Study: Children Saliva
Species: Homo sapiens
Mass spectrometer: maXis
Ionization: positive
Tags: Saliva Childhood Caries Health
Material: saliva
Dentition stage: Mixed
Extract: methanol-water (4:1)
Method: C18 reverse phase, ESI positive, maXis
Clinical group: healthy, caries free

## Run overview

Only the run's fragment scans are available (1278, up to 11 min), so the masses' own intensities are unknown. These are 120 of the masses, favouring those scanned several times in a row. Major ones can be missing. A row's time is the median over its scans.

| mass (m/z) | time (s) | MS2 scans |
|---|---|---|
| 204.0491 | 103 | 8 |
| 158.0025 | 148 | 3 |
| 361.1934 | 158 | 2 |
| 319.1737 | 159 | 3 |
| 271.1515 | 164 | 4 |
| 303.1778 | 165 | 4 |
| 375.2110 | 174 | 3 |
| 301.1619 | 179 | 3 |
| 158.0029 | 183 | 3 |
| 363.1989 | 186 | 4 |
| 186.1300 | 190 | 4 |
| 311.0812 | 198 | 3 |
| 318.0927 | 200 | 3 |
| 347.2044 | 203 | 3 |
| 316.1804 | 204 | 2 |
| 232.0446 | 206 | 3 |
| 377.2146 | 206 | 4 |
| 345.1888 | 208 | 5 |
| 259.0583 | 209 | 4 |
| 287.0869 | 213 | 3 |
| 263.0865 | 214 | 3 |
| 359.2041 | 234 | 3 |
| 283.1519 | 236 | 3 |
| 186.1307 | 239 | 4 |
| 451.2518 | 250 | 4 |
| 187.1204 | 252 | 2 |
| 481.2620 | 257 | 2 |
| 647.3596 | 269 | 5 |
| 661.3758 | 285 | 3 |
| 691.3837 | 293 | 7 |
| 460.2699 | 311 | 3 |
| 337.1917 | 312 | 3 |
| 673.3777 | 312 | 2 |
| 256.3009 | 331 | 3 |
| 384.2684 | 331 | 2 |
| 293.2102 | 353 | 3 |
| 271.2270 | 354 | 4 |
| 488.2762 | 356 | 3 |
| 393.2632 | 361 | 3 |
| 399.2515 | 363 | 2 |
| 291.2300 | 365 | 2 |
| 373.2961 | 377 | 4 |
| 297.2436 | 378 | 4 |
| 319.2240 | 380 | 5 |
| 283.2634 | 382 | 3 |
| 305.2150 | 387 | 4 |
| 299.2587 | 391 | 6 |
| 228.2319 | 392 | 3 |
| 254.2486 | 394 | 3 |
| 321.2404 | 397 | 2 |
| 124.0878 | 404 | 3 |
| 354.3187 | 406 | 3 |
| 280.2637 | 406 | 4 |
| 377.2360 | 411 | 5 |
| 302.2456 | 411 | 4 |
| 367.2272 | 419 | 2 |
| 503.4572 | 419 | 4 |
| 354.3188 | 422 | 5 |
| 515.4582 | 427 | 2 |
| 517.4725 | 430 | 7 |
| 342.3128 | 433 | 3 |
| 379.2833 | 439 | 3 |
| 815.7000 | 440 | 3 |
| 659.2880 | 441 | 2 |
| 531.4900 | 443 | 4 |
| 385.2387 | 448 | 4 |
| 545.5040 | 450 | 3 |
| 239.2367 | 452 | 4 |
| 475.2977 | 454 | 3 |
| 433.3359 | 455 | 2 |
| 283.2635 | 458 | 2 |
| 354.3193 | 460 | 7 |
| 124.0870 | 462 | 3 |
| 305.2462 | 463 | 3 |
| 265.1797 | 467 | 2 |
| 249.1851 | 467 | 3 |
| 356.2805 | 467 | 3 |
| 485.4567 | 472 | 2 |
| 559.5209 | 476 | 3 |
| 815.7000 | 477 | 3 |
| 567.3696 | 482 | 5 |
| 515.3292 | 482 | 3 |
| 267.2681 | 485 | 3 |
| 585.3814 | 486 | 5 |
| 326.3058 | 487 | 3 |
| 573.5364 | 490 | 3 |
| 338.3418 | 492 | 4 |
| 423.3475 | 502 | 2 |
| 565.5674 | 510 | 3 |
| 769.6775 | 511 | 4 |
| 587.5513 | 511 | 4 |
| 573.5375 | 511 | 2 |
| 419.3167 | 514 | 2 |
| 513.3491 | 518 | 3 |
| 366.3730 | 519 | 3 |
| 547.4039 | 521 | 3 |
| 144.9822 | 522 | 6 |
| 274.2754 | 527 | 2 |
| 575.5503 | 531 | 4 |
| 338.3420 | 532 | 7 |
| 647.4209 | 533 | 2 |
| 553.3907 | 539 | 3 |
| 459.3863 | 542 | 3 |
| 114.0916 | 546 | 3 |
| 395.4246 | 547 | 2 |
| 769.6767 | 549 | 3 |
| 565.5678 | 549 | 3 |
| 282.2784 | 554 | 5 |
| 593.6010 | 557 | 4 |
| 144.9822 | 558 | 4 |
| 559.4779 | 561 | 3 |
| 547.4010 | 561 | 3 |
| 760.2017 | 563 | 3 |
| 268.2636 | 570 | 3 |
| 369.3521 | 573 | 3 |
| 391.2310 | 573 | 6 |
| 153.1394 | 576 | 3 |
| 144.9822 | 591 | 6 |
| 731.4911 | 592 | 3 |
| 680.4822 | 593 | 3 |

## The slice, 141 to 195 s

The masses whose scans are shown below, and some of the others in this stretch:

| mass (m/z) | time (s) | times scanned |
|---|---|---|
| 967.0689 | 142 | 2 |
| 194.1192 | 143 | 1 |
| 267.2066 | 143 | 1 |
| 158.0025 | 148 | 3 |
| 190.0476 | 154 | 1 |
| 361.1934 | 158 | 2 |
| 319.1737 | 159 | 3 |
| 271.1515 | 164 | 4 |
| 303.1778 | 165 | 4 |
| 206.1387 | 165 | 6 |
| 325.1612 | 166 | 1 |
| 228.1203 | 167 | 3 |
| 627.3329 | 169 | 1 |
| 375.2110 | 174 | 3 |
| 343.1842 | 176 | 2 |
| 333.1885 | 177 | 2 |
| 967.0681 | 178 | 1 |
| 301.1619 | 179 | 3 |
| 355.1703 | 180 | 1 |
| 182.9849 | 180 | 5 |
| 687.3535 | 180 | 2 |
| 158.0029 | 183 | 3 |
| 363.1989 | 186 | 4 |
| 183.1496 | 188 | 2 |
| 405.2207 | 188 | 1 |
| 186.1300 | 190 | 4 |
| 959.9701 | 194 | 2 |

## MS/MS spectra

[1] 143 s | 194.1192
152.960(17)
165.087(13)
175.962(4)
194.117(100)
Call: Best ion formula, uncertain: C11H16NO2+. This scan alone may not settle the call.

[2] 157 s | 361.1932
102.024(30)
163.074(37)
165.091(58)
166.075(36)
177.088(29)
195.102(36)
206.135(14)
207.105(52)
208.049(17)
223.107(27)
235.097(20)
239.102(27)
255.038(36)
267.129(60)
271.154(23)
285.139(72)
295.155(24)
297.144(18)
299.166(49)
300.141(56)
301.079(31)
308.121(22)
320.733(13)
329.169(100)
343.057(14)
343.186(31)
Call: Best ion formula, uncertain: C20H26FN2O3+.
Fragment ions: 163.074: C10H11O2+ | 195.102: C11H15O3+ | 206.135: C13H17FN+ | 223.107: C11H15N2O3+ | 267.129: C17H16FN2+ | 285.139: C17H18FN2O+ (loss of C3H8O2) | 295.155: C19H21NO2+• | 299.166: C19H23O3+ (loss of CH3FN2) | 300.141: C18H19FNO2+ (loss of C2H7NO)

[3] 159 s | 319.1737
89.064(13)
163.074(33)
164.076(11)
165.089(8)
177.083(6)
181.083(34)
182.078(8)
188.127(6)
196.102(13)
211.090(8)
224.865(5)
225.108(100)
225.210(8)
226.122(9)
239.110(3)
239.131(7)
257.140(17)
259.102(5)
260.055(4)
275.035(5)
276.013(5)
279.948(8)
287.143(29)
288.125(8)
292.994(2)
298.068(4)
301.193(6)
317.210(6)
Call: Best ion formula, uncertain: C11H23N6O5+.
Ranked candidates for C11H22N6O5 [M+H]+: COCNc1nc(N(CO)COC)nc(N(CO)COC)n1, p=10% | COCN(CO)c1nc(NCO)nc(N(COC)COC)n1, p=7% | COCN(CO)c1nc(N(C)CO)nc(N(COC)OC)n1, p=3% | not listed, p=80%
Fragment ions: 163.074: C8H9N3O+• | 181.083: C5H13N2O5+ | 182.078: C4H12N3O5+ | 225.108: C8H13N6O2+ | 259.102: C9H15N4O5+ (loss of C2H8N2)

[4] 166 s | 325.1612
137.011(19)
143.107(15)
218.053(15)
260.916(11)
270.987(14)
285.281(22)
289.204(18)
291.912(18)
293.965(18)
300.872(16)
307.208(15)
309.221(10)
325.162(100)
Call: Best ion formula, uncertain: C11H22N6NaO4+. This ion alone may not settle the call.

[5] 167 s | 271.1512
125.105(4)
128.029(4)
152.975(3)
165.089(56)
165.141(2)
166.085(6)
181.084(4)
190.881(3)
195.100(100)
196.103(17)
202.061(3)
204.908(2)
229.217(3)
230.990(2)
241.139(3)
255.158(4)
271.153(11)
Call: Best ion formula, uncertain: C10H19N6O3+. This ion alone may not settle the call.
Fragment ions: 165.089: C6H9N6+ | 271.153: C10H19N6O3+ (precursor)

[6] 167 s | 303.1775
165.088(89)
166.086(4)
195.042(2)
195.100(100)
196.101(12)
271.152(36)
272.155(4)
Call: Ion formula C11H23N6O4+; adduct and structure open.
Fragment ions: 165.088: C6H9N6+ | 195.100: C9H13N3O2+• | 271.152: C10H19N6O3+ (loss of CH4O)

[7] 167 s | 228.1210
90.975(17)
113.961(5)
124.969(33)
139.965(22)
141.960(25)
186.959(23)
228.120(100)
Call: Best ion formula, uncertain: C9H19NNaO4+. This ion alone may not settle the call.

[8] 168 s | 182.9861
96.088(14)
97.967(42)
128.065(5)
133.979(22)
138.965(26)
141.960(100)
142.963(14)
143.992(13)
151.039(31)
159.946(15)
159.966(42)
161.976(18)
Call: Likely iron adduct ion: FeC5H7N2O2+.

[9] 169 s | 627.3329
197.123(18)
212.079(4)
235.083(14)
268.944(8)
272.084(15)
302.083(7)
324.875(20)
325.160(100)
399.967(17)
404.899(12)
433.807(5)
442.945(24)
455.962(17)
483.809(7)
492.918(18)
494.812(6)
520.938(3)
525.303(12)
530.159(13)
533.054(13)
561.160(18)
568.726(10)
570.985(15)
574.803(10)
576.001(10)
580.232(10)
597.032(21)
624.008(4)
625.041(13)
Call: Best ion formula, uncertain: C22H44N12NaO8+. This ion alone may not settle the call. Some main peaks are unassigned, so the spectrum may be mixed.

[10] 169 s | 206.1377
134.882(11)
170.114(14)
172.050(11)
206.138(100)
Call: Ion formula C9H20NO4+; adduct and structure open. This scan alone may not settle the call.

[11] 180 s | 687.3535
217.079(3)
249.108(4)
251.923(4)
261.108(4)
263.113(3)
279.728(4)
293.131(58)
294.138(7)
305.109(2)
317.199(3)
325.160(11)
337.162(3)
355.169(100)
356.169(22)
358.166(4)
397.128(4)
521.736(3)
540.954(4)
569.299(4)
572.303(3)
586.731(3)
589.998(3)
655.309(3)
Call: Ion C24H48N12NaO10+, likely [2M+Na]+ of C12H24N6O5; structure open. This ion alone may not settle the call.

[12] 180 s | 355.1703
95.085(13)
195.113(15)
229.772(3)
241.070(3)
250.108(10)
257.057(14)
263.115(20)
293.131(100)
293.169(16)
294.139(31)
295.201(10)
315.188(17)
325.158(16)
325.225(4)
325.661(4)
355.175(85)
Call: Comes out with scan 11, and together they fit one molecule, C12H24N6O5, as [2M+Na]+ there and [M+Na]+ here. From this scan alone: Neutral losses: CH2O to 325.158. Fragments with one fitting formula: 95.085 C7H11+.

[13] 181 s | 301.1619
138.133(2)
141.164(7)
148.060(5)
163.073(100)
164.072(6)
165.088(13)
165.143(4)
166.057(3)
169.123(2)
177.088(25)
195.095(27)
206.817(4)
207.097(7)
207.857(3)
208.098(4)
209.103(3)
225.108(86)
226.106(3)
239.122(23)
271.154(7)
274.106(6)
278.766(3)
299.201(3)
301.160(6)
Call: Ion C11H21N6O4+, likely [M+H]+ of C11H20N6O4; structure open.
Ranked candidates: COCNc1nc(N(CO)COC)nc(N(CO)COC)n1 as [M+H-H2O]+, p=18% | COCNc1nc(NC(C)=O)nc(N(COC)COC)n1 as [M+H]+, p=7% | COCN(CO)c1nc(NCO)nc(N(COC)COC)n1 as [M+H-H2O]+, p=6% | COCNc1nc(N(C)COC)nc(N(C=O)COC)n1 as [M+H]+, p=4% | not listed, p=65%
Fragment ions: 148.060: C5H10NO4+ | 163.073: C6H7N6+ | 207.097: C8H11N6O+ | 225.108: C8H13N6O2+ (loss of C3H8O2) | 301.160: C11H21N6O4+ (precursor)

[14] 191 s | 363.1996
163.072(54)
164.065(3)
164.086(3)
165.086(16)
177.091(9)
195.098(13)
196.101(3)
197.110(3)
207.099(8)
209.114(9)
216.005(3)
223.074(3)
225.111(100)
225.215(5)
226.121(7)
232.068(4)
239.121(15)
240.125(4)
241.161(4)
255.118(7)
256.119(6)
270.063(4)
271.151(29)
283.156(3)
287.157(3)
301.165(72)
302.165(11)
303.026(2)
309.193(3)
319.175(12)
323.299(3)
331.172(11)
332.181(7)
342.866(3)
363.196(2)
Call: Ion C13H27N6O6+, likely [M+H]+ of C13H26N6O6; structure open.
Ranked candidates for C13H26N6O6 [M+H]+: COCN(CO)c1nc(N(CO)COC)nc(N(COC)COC)n1, p=51% | COCN(COC)c1nc(N(CO)CO)nc(N(COC)COC)n1, p=8% | not listed, p=41%
Fragment ions: 165.086: C5H13N2O4+ | 207.099: C7H15N2O5+ | 209.114: C7H17N2O5+ | 271.151: C10H19N6O3+ (loss of C3H8O3) | 331.172: C12H23N6O5+ (loss of CH4O) | 363.196: C13H27N6O6+ (precursor)

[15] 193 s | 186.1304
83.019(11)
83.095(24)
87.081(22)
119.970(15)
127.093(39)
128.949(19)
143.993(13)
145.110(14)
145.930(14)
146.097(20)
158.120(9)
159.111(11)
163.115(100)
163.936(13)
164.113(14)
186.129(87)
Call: Unassigned.

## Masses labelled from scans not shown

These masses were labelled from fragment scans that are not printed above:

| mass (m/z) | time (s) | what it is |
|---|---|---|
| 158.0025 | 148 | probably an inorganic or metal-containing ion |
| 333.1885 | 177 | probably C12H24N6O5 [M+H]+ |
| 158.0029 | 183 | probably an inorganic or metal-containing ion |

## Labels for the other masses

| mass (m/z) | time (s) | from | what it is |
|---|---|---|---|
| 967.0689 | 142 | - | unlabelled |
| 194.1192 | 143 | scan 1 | tentatively C11H16NO2+ |
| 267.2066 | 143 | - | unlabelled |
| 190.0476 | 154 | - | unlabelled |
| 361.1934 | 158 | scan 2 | tentatively C20H26FN2O3+ |
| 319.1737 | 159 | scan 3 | tentatively C11H23N6O5+ |
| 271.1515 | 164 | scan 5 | tentatively C10H19N6O3+ |
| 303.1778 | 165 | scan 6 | C11H23N6O4+ |
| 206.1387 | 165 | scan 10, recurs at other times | probably C9H20NO4+ (perhaps background, or a peak's tail) |
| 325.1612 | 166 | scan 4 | tentatively C11H22N6NaO4+ |
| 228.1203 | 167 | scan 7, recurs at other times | tentatively C9H19NNaO4+ (perhaps background, or a peak's tail) |
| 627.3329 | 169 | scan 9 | tentatively C22H44N12NaO8+ (the spectrum may be mixed) |
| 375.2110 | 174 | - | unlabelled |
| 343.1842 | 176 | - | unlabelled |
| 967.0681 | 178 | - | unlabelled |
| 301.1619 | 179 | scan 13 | probably C11H20N6O4 [M+H]+ |
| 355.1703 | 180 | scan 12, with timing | probably [M+Na]+ of the molecule that gives 333.1885 (C12H24N6O5) |
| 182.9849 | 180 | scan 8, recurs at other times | probably an iron adduct ion (perhaps background, or a peak's tail) |
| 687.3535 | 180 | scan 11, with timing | probably [2M+Na]+ of the molecule that gives 333.1885 (C12H24N6O5) |
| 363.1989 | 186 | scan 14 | probably C13H26N6O6 [M+H]+ |
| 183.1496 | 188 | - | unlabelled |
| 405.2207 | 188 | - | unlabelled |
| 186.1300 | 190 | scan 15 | unlabelled |
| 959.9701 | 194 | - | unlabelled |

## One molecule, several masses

- At 177 s, 3 masses probably come from one molecule, C12H24N6O5: 333.1885 [M+H]+, 355.1703 [M+Na]+ and 687.3535 [2M+Na]+.